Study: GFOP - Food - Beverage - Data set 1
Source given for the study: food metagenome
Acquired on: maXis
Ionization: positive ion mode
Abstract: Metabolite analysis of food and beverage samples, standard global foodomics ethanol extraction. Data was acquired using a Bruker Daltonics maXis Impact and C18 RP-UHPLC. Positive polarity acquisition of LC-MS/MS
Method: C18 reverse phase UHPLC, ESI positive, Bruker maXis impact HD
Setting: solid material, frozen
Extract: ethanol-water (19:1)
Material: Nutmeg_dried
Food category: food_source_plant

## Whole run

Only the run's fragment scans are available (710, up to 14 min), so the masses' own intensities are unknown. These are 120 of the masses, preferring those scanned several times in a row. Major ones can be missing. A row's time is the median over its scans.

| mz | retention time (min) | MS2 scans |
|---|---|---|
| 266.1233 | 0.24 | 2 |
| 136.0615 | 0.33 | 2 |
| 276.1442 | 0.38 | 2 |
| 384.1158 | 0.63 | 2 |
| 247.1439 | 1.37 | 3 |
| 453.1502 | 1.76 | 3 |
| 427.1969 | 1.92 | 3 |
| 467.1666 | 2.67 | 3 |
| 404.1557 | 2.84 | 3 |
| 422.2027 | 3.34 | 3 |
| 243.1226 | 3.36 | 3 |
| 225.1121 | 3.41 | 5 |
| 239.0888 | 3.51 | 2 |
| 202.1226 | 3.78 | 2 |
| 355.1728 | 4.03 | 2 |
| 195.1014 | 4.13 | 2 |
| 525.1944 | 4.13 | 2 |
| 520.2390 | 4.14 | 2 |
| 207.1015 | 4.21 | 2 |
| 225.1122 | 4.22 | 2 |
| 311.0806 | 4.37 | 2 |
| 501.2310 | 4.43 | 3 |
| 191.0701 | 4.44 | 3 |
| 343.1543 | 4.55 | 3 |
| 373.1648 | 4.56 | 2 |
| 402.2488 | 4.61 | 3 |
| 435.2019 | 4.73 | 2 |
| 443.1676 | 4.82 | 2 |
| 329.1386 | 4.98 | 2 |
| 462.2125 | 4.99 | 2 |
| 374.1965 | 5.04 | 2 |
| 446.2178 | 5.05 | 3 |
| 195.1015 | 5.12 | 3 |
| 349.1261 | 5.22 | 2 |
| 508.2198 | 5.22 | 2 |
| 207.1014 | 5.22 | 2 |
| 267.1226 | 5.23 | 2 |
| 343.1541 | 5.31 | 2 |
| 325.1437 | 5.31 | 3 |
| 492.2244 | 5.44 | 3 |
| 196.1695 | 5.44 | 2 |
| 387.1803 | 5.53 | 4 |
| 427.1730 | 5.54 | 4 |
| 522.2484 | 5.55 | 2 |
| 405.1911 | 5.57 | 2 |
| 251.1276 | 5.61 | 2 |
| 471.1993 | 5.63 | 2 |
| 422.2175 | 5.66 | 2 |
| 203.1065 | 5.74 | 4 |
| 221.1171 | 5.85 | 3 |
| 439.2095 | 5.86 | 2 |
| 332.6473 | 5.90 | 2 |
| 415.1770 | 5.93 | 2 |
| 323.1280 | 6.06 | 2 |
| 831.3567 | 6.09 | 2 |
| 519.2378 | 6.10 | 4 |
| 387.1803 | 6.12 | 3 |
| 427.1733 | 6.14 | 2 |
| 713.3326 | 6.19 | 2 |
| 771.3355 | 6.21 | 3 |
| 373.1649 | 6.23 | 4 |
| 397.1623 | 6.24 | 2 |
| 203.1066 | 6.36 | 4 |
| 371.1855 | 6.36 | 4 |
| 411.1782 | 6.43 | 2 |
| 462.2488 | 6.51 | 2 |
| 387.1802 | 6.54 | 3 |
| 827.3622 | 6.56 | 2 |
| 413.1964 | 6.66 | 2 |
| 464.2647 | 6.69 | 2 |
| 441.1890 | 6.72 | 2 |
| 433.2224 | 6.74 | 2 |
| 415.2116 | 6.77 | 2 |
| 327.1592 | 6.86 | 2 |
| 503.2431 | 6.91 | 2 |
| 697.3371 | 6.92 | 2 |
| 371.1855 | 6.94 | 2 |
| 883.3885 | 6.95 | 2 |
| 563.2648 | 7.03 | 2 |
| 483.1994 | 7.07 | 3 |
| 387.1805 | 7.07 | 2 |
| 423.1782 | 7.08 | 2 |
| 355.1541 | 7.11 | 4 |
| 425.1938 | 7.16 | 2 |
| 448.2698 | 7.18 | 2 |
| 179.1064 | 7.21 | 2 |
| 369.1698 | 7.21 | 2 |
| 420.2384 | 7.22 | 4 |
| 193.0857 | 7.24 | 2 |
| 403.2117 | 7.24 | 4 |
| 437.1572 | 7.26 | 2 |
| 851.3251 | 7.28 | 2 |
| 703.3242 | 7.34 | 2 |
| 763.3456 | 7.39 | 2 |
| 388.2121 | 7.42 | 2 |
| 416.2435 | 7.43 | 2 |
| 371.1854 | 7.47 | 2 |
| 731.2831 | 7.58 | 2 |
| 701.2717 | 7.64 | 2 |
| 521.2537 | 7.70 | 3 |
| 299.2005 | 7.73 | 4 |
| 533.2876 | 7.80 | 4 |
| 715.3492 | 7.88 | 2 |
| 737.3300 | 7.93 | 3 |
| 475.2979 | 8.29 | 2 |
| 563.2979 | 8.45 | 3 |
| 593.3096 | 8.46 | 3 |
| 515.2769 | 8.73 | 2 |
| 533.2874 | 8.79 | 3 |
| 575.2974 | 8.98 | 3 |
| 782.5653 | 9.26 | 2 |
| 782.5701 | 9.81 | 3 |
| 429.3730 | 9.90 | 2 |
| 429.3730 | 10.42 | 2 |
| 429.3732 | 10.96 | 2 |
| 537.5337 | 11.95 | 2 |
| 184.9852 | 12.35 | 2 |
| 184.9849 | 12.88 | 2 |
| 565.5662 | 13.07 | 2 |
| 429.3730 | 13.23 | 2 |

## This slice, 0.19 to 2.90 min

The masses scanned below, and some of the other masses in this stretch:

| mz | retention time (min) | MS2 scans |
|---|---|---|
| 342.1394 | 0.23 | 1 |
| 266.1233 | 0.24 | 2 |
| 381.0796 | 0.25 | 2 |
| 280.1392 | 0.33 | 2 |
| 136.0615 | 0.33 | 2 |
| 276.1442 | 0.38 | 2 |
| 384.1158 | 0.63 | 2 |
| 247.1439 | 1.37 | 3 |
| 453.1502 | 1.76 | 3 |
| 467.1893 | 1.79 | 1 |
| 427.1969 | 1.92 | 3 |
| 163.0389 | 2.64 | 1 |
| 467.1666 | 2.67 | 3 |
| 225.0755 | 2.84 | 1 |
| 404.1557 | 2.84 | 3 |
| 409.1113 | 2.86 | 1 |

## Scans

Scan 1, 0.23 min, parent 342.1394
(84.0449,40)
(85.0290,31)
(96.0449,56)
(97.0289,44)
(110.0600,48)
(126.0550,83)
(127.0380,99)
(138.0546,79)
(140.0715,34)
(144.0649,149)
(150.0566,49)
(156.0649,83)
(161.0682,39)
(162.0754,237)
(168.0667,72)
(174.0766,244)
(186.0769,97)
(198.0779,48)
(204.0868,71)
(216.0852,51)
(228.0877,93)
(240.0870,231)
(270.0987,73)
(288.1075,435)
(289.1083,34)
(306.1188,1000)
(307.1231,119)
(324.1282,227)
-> Ion C12H24NO10+, likely [M+H]+ of C12H23NO10; structure open.
Peaks:
  324.1282 C12H22NO9+ (loss of H2O)
  306.1188 C12H20NO8+ (loss of 2 H2O)
  288.1075 C12H18NO7+ (loss of 3 H2O)
  240.0870 C11H14NO5+
  204.0868 C8H14NO5+
  186.0769 C8H12NO4+
  174.0766 C7H12NO4+
  162.0754 C6H12NO4+
  156.0649 C7H10NO3+
  144.0649 C6H10NO3+
  138.0546 C7H8NO2+
  127.0380 C6H7O3+
  126.0550 C6H8NO2+
  110.0600 C6H8NO+
  97.0289 C5H5O2+
  96.0449 C5H6NO+
  84.0449 C4H6NO+

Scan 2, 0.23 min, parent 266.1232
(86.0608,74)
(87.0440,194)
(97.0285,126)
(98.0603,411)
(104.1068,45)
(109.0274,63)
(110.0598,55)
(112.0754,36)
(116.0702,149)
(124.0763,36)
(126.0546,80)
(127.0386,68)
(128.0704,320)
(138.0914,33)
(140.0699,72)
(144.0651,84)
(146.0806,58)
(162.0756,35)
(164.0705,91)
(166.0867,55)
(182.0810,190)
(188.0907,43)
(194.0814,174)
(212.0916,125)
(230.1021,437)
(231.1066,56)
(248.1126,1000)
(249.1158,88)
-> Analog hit: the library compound | O=CC(NCC(O)C(O)CO)C(O)C(O)C(O)CO | [M+H]+ | delta -18.0106 | -H2O. That gives C10H20NO7+. Treat the relationship as a lead only.
Peaks:
  248.1126 C10H18NO6+ (loss of H2O)
  230.1021 C10H16NO5+ (loss of 2 H2O)
  212.0916 C10H14NO4+ (loss of 3 H2O)
  194.0814 C10H12NO3+
  188.0907 C8H14NO4+ (loss of C2H6O3)
  182.0810 C9H12NO3+
  166.0867 C9H12NO2+
  164.0705 C9H10NO2+
  146.0806 C6H12NO3+
  144.0651 C6H10NO3+
  140.0699 C7H10NO2+
  128.0704 C6H10NO2+
  127.0386 C6H7O3+
  126.0546 C6H8NO2+
  116.0702 C5H10NO2+
  110.0598 C6H8NO+
  109.0274 C6H5O2+
  98.0603 C5H8NO+
  97.0285 C5H5O2+
  87.0440 C4H7O2+
  86.0608 C4H8NO+

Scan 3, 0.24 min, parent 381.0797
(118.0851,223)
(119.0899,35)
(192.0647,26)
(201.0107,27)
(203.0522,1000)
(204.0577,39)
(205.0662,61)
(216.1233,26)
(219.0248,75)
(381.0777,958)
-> Composition C15H18NaO10+; not identified further. A better scan would help confirm this.
Peaks:
  381.0777 C15H18NaO10+ (precursor)
  203.0522 C6H12NaO6+

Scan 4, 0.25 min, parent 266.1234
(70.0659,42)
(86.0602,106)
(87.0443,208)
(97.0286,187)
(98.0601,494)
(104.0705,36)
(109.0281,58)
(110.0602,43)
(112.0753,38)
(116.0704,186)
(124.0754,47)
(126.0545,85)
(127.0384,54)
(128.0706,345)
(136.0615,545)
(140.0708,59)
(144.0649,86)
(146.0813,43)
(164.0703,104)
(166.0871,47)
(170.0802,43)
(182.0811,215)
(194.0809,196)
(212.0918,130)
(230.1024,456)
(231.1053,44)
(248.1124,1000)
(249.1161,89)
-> Ion C10H20NO7+, likely [M+H]+ of C10H19NO7; structure open.
Peaks:
  248.1124 C10H18NO6+ (loss of H2O)
  230.1024 C10H16NO5+ (loss of 2 H2O)
  212.0918 C10H14NO4+ (loss of 3 H2O)
  194.0809 C10H12NO3+
  182.0811 C9H12NO3+
  170.0802 C8H12NO3+
  164.0703 C9H10NO2+
  146.0813 C6H12NO3+
  144.0649 C6H10NO3+
  140.0708 C7H10NO2+
  128.0706 C6H10NO2+
  127.0384 C6H7O3+
  126.0545 C6H8NO2+
  124.0754 C7H10NO+
  116.0704 C5H10NO2+
  110.0602 C6H8NO+
  109.0281 C6H5O2+
  98.0601 C5H8NO+
  97.0286 C5H5O2+
  87.0443 C4H7O2+
  86.0602 C4H8NO+
  70.0659 C4H8N+
Candidates for C10H19NO7 [M+H]+, with the chance of each:
  19% 1-[(3-carboxypropyl)amino]-1-deoxy-fructofuranose, O=C(O)CCCNCC1(O)OC(CO)C(O)C1O
  7% O=C(O)CCCNCC1(O)OCC(O)C(O)C1O
  4% O=CC(NCCCC(=O)O)C(O)C(O)C(O)CO (in silico)
  4% O=C(O)CCCNC1C(O)OC(CO)C(O)C1O
  66% something else

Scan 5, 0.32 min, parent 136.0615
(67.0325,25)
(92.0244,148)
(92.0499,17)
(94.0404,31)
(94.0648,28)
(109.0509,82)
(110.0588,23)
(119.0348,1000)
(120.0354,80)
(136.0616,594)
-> Level 2: Adenine | C5H5N5 | [M+H]+ | Nc1ncnc2[nH]cnc12 Stereochemistry is not determined. Belongs to Imidazopyrimidines.
Peaks:
  136.0616 C5H6N5+ (precursor)
  119.0348 C5H3N4+ (loss of NH3)
  109.0509 C4H5N4+ (loss of HCN)
  94.0404 C4H4N3+ (loss of CH2N2)
  92.0244 C4H2N3+ (loss of CH4N2)

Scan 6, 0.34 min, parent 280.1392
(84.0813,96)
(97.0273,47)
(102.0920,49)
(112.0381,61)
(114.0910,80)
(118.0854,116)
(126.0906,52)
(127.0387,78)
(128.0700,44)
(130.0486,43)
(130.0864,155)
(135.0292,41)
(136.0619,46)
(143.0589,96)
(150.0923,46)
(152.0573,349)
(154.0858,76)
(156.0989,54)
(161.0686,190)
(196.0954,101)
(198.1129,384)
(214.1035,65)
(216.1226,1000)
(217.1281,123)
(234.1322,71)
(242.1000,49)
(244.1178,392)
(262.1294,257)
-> Ion C11H22NO7+, likely [M+H]+ of C11H21NO7; structure open. Class: Carboxylic acids and derivatives.
Peaks:
  244.1178 C11H18NO5+ (loss of 2 H2O)
  216.1226 C10H18NO4+ (loss of CH2O2 + H2O)
  198.1129 C10H16NO3+
  154.0858 C8H12NO2+
  135.0292 C4H7O5+
  130.0864 C6H12NO2+
  128.0700 C6H10NO2+
  127.0387 C6H7O3+
  126.0906 C7H12NO+
  118.0854 C5H12NO2+
  114.0910 C6H12NO+
  102.0920 C5H12NO+
  84.0813 C5H10N+
Candidates for C11H21NO7 [M+H]+, with the chance of each:
  22% CC(C)C(NCC(=O)C(O)C(O)C(O)CO)C(=O)O
  20% N-(1-Deoxy-1-fructosyl)valine, CC(C)C(NCC1(O)OC(CO)C(O)C1O)C(=O)O
  19% N-(1-deoxy-fructopyranos-1-yl)-valine betaine, CC(C)C(NCC1(O)OCC(O)C(O)C1O)C(=O)O
  8% CC(C)C(NC(C=O)C(O)C(O)C(O)CO)C(=O)O
  31% something else

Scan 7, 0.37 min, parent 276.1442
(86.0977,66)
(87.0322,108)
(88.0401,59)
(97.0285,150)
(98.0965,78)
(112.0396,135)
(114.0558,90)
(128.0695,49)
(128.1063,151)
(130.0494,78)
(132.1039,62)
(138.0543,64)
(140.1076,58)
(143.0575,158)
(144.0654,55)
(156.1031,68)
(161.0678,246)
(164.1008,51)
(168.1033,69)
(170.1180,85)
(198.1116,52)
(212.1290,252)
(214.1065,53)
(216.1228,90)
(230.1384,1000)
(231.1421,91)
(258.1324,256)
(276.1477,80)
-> Composition C12H22NO6+; not identified further. Class: Carboxylic acids and derivatives.
Peaks:
  258.1324 C12H20NO5+ (loss of H2O)
  230.1384 C11H20NO4+ (loss of CH2O2)
  216.1228 C10H18NO4+ (loss of C2H4O2)
  214.1065 C10H16NO4+ (loss of C2H6O2)
  198.1116 C10H16NO3+ (loss of C2H6O3)
  170.1180 C9H16NO2+
  144.0654 C6H10NO3+
  140.1076 C8H14NO+
  138.0543 C7H8NO2+
  130.0494 C5H8NO3+
  128.1063 C7H14NO+
  128.0695 C6H10NO2+
  114.0558 C5H8NO2+
  112.0396 C5H6NO2+
  98.0965 C6H12N+
  97.0285 C5H5O2+
  88.0401 C3H6NO2+

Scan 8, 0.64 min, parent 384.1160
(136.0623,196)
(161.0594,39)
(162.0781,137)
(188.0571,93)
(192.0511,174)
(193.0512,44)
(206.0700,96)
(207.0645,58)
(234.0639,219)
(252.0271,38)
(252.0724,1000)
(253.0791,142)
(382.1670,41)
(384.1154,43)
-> Neutral formula C14H17N5O8 ([M+H]+); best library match S-N6-succinyladenosine, SMILES O=C(O)CC(Nc1ncnc2c1ncn2C1OC(CO)C(O)C1O)C(=O)O. No standard was run, so an isomer is possible. Class: Nucleosides, nucleotides, and analogues / Purine nucleosides.
Peaks:
  384.1154 C14H18N5O8+ (precursor)
  252.0724 C9H10N5O4+
  234.0639 C11H10N2O4+•
  192.0511 C7H6N5O2+
  188.0571 C8H6N5O+
  162.0781 C7H8N5+
  136.0623 C5H6N5+ protonated adenine

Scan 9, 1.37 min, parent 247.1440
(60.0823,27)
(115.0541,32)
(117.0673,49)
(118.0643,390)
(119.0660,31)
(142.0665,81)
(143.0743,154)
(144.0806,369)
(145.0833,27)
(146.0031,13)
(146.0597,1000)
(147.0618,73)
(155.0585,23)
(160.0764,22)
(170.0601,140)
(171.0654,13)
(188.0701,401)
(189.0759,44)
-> Composition C14H19N2O2+; not identified further. Class: Carboxylic acids and derivatives.
Peaks:
  188.0701 C11H10NO2+ (loss of C3H9N)
  170.0601 C11H8NO+
  146.0597 C9H8NO+
  144.0806 C10H10N+
  118.0643 C8H8N+

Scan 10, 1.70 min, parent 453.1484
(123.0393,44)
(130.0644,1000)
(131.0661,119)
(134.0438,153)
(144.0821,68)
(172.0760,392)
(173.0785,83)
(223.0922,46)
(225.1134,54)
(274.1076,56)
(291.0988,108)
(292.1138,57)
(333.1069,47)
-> Ion C20H25N2O10+, likely [M+H]+ of C20H24N2O10; structure open. Class: Nucleoside and nucleotide analogues.
Peaks:
  333.1069 C16H17N2O6+
  274.1076 C15H16NO4+
  223.0922 C7H15N2O6+
  172.0760 C11H10NO+
  134.0438 C4H8NO4+
  130.0644 C9H8N+
  123.0393 C2H7N2O4+
Candidates for C20H24N2O10 [M+H]+, with the chance of each:
  16% O=C(O)CC(NC(=O)Cc1cn(C2OC(CO)C(O)C(O)C2O)c2ccccc12)C(=O)O (in silico)
  84% something else

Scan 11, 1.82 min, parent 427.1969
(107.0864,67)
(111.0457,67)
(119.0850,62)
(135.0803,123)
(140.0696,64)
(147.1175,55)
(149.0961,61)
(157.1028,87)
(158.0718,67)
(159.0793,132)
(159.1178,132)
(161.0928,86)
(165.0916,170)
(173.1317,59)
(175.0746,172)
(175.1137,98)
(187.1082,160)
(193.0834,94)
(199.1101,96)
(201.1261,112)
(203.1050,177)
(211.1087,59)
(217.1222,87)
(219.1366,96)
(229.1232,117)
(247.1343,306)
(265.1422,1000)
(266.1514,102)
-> Ion C21H31O9+, likely [M+H]+ of C21H30O9; structure open. A better scan would help confirm this.
Peaks:
  266.1514 C15H22O4+•
  265.1422 C15H21O4+
  217.1222 C14H17O2+
  175.0746 C11H11O2+
  173.1317 C13H17+
  165.0916 C10H13O2+
  159.0793 C11H11O+
  149.0961 C10H13O+
  147.1175 C11H15+
  135.0803 C9H11O+
  119.0850 C9H11+

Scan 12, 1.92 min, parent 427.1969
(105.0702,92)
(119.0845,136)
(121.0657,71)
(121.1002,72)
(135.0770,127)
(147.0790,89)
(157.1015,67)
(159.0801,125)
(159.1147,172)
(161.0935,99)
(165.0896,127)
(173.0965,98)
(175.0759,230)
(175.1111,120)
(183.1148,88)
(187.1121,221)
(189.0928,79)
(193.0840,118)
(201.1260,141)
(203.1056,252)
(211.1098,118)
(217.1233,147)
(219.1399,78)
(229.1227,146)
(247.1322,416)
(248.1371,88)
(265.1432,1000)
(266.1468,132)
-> Ion C21H31O9+, likely [M+H]+ of C21H30O9; structure open.
Peaks:
  265.1432 C15H21O4+
  247.1322 C15H19O3+
  229.1227 C15H17O2+
  203.1056 C13H15O2+
  187.1121 C13H15O+
  175.1111 C12H15O+
  175.0759 C11H11O2+
  173.0965 C12H13O+
  159.0801 C11H11O+
  157.1015 C12H13+
  121.1002 C9H13+
  119.0845 C9H11+
  105.0702 C8H9+

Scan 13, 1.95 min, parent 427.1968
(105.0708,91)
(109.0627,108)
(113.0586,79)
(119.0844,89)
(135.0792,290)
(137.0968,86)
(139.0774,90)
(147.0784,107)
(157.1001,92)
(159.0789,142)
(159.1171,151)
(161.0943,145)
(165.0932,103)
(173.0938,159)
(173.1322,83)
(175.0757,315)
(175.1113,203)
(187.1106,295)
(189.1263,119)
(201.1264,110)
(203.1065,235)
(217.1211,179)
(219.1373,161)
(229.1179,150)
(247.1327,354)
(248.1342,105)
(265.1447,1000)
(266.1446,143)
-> Composition C21H31O9+; not identified further. A better scan would help confirm this.

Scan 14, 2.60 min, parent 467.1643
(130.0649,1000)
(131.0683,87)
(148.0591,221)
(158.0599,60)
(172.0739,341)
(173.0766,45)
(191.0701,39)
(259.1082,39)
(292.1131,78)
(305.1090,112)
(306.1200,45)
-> Tentatively COC(=O)CC(NC(=O)Cc1cn(C2OC(CO)C(O)C(O)C2O)c2ccccc12)C(=O)O or a related isomer (C21H26N2O10, [M+H]+). Class: Nucleoside and nucleotide analogues.
Peaks:
  305.1090 C12H19NO8+•
  158.0599 C10H8NO+
  130.0649 C9H8N+
Candidates for C21H26N2O10 [M+H]+, with the chance of each:
  11% COC(=O)CC(NC(=O)Cc1cn(C2OC(CO)C(O)C(O)C2O)c2ccccc12)C(=O)O
  5% COC(=O)C(CC(=O)O)NC(=O)Cc1cn(C2OC(CO)C(O)C(O)C2O)c2ccccc12
  84% something else

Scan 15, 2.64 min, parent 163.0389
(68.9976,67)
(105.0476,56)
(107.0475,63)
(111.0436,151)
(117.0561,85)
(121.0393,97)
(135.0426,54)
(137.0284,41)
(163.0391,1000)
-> Ion C9H7O3+, likely [M+H]+ of C9H6O3; structure open.

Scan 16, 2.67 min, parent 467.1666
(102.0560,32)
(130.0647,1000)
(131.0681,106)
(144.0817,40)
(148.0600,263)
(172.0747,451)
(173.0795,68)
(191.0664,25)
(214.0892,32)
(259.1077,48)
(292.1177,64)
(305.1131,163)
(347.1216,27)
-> Tentatively COC(=O)CC(NC(=O)Cc1cn(C2OC(CO)C(O)C(O)C2O)c2ccccc12)C(=O)O or a related isomer (C21H26N2O10, [M+H]+). Class: Nucleoside and nucleotide analogues.
Peaks:
  305.1131 C15H17N2O5+
  292.1177 C15H18NO5+
  259.1077 C14H15N2O3+
  172.0747 C11H10NO+
  148.0600 C5H10NO4+
  130.0647 C9H8N+
Candidates for C21H26N2O10 [M+H]+, with the chance of each:
  11% COC(=O)CC(NC(=O)Cc1cn(C2OC(CO)C(O)C(O)C2O)c2ccccc12)C(=O)O
  5% COC(=O)C(CC(=O)O)NC(=O)Cc1cn(C2OC(CO)C(O)C(O)C2O)c2ccccc12
  84% something else

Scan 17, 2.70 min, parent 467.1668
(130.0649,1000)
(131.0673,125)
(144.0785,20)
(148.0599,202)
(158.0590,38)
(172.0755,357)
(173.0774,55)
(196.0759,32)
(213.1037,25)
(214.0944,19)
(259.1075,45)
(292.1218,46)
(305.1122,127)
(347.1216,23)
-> Tentatively COC(=O)CC(NC(=O)Cc1cn(C2OC(CO)C(O)C(O)C2O)c2ccccc12)C(=O)O or a related isomer (C21H26N2O10, [M+H]+). Class: Nucleoside and nucleotide analogues.
Peaks:
  305.1122 C15H17N2O5+
  259.1075 C14H15N2O3+
  172.0755 C11H10NO+
  148.0599 C5H10NO4+
  130.0649 C9H8N+
Candidates for C21H26N2O10 [M+H]+, with the chance of each:
  11% COC(=O)CC(NC(=O)Cc1cn(C2OC(CO)C(O)C(O)C2O)c2ccccc12)C(=O)O
  5% COC(=O)C(CC(=O)O)NC(=O)Cc1cn(C2OC(CO)C(O)C(O)C2O)c2ccccc12
  84% something else

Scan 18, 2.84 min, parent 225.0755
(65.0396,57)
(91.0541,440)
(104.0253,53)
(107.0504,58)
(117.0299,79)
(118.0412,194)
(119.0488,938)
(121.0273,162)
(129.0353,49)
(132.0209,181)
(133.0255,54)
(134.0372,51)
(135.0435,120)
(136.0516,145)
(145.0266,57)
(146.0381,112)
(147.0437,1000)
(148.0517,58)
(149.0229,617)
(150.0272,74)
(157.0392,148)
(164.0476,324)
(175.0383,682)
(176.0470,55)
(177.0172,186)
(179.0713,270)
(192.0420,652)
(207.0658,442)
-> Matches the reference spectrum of Sinapic acid. Formula C11H12O5, ion [M+H]+, structure c1(OC)cc(C=CC(=O)O)cc(OC)c1O. Belongs to Cinnamic acids and derivatives.
Peaks:
  207.0658 C11H11O4+ (loss of H2O)
  192.0420 C10H8O4+•
  177.0172 C9H5O4+
  175.0383 C10H7O3+
  164.0476 C9H8O3+•
  149.0229 C8H5O3+ (loss of C3H8O2)
  147.0437 C9H7O2+ coumaroyl acylium
  136.0516 C8H8O2+•
  135.0435 C8H7O2+ (loss of C3H6O3)
  121.0273 C7H5O2+
  119.0488 C8H7O+
  118.0412 C8H6O+•
  91.0541 C7H7+ benzyl/tropylium

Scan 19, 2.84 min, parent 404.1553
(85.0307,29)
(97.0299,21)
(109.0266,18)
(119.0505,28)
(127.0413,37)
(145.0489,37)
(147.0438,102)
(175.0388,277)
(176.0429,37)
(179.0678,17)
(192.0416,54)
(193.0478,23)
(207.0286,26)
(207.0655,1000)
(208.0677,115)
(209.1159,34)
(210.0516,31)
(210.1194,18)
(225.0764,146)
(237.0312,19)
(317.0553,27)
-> Ion C17H26NO10+, likely [M+NH4]+ of C17H22O10; structure open. Class: Organooxygen compounds.
Peaks:
  225.0764 C11H13O5+
  207.0655 C11H11O4+
  175.0388 C10H7O3+
  147.0438 C9H7O2+
Candidates for C17H22O10 [M+NH4]+, with the chance of each:
  44% Sinapic acid O-glucoside, COc1cc(C=CC(=O)O)cc(OC)c1OC1OC(CO)C(O)C(O)C1O
  40% Sinapoylhexoside, COc1cc(C=CC(=O)OC2OC(CO)C(O)C(O)C2O)cc(OC)c1O
  16% something else

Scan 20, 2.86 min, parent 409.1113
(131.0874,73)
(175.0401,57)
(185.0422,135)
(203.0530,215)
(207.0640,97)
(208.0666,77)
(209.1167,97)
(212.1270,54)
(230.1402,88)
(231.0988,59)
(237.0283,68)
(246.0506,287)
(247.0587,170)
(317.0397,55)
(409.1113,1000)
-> Appears at about the same time as scan 19, and the two masses fit one molecule, C17H22O10, as [M+NH4]+ there and [M+Na]+ here. The ion is then C17H22NaO10+.
Peaks:
  409.1113 C17H22NaO10+ (precursor)
  246.0506 C11H11NaO5+•
  231.0988 C12H16NaO3+
  209.1167 C12H17O3+
  207.0640 C11H11O4+
  203.0530 C6H12NaO6+
  185.0422 C6H10NaO5+
Candidates for C17H22O10 [M+Na]+, with the chance of each:
  13% COOc1ccc(C=CC(=O)OC2OC(CO)C(O)C(O)C2O)cc1OC
  3% Sinapic acid O-glucoside, COc1cc(C=CC(=O)O)cc(OC)c1OC1OC(CO)C(O)C(O)C1O
  3% Sinapoylhexoside, COc1cc(C=CC(=O)OC2OC(CO)C(O)C(O)C2O)cc(OC)c1O
  81% something else

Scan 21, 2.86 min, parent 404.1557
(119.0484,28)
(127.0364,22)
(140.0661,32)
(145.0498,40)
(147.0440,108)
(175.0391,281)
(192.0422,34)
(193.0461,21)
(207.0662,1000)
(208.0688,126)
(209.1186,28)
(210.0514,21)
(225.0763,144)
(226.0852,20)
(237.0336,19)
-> Ion formula probably C17H26NO10+. The call may need more than this one scan.

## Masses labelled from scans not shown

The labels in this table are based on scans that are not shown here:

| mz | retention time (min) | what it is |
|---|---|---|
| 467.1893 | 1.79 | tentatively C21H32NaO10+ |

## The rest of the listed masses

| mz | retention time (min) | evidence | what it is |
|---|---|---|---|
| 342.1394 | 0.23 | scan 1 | probably C12H23NO10 [M+H]+ |
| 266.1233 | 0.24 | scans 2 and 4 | probably C10H19NO7 [M+H]+ |
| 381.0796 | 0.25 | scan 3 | probably C15H18NaO10+ |
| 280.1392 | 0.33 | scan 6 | probably C11H21NO7 [M+H]+ |
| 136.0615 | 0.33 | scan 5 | putatively Adenine, C5H5N5 [M+H]+ |
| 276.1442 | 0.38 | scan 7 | C12H22NO6+ |
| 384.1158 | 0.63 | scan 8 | putatively S-N6-succinyladenosine, C14H17N5O8 [M+H]+ |
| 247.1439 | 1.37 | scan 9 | C14H19N2O2+ |
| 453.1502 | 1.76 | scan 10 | probably C20H24N2O10 [M+H]+ |
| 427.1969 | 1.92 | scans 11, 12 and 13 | probably C21H30O9 [M+H]+ |
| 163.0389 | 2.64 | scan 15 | probably C9H6O3 [M+H]+ |
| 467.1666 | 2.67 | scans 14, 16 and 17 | tentatively COC(=O)CC(NC(=O)Cc1cn(C2OC(CO)C(O)C(O)C2O)c2ccccc12)C(=O)O or an isomer, C21H26N2O10 [M+H]+ |
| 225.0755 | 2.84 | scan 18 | putatively Sinapic acid, C11H12O5 [M+H]+ |
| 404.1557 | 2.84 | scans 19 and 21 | probably C17H22O10 [M+NH4]+ |
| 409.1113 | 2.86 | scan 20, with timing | probably [M+Na]+ of the molecule that gives 404.1557 (C17H22O10) |

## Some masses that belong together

- At 2.84 min, 2 masses probably come from one molecule, C17H22O10: 404.1557 [M+NH4]+ and 409.1113 [M+Na]+.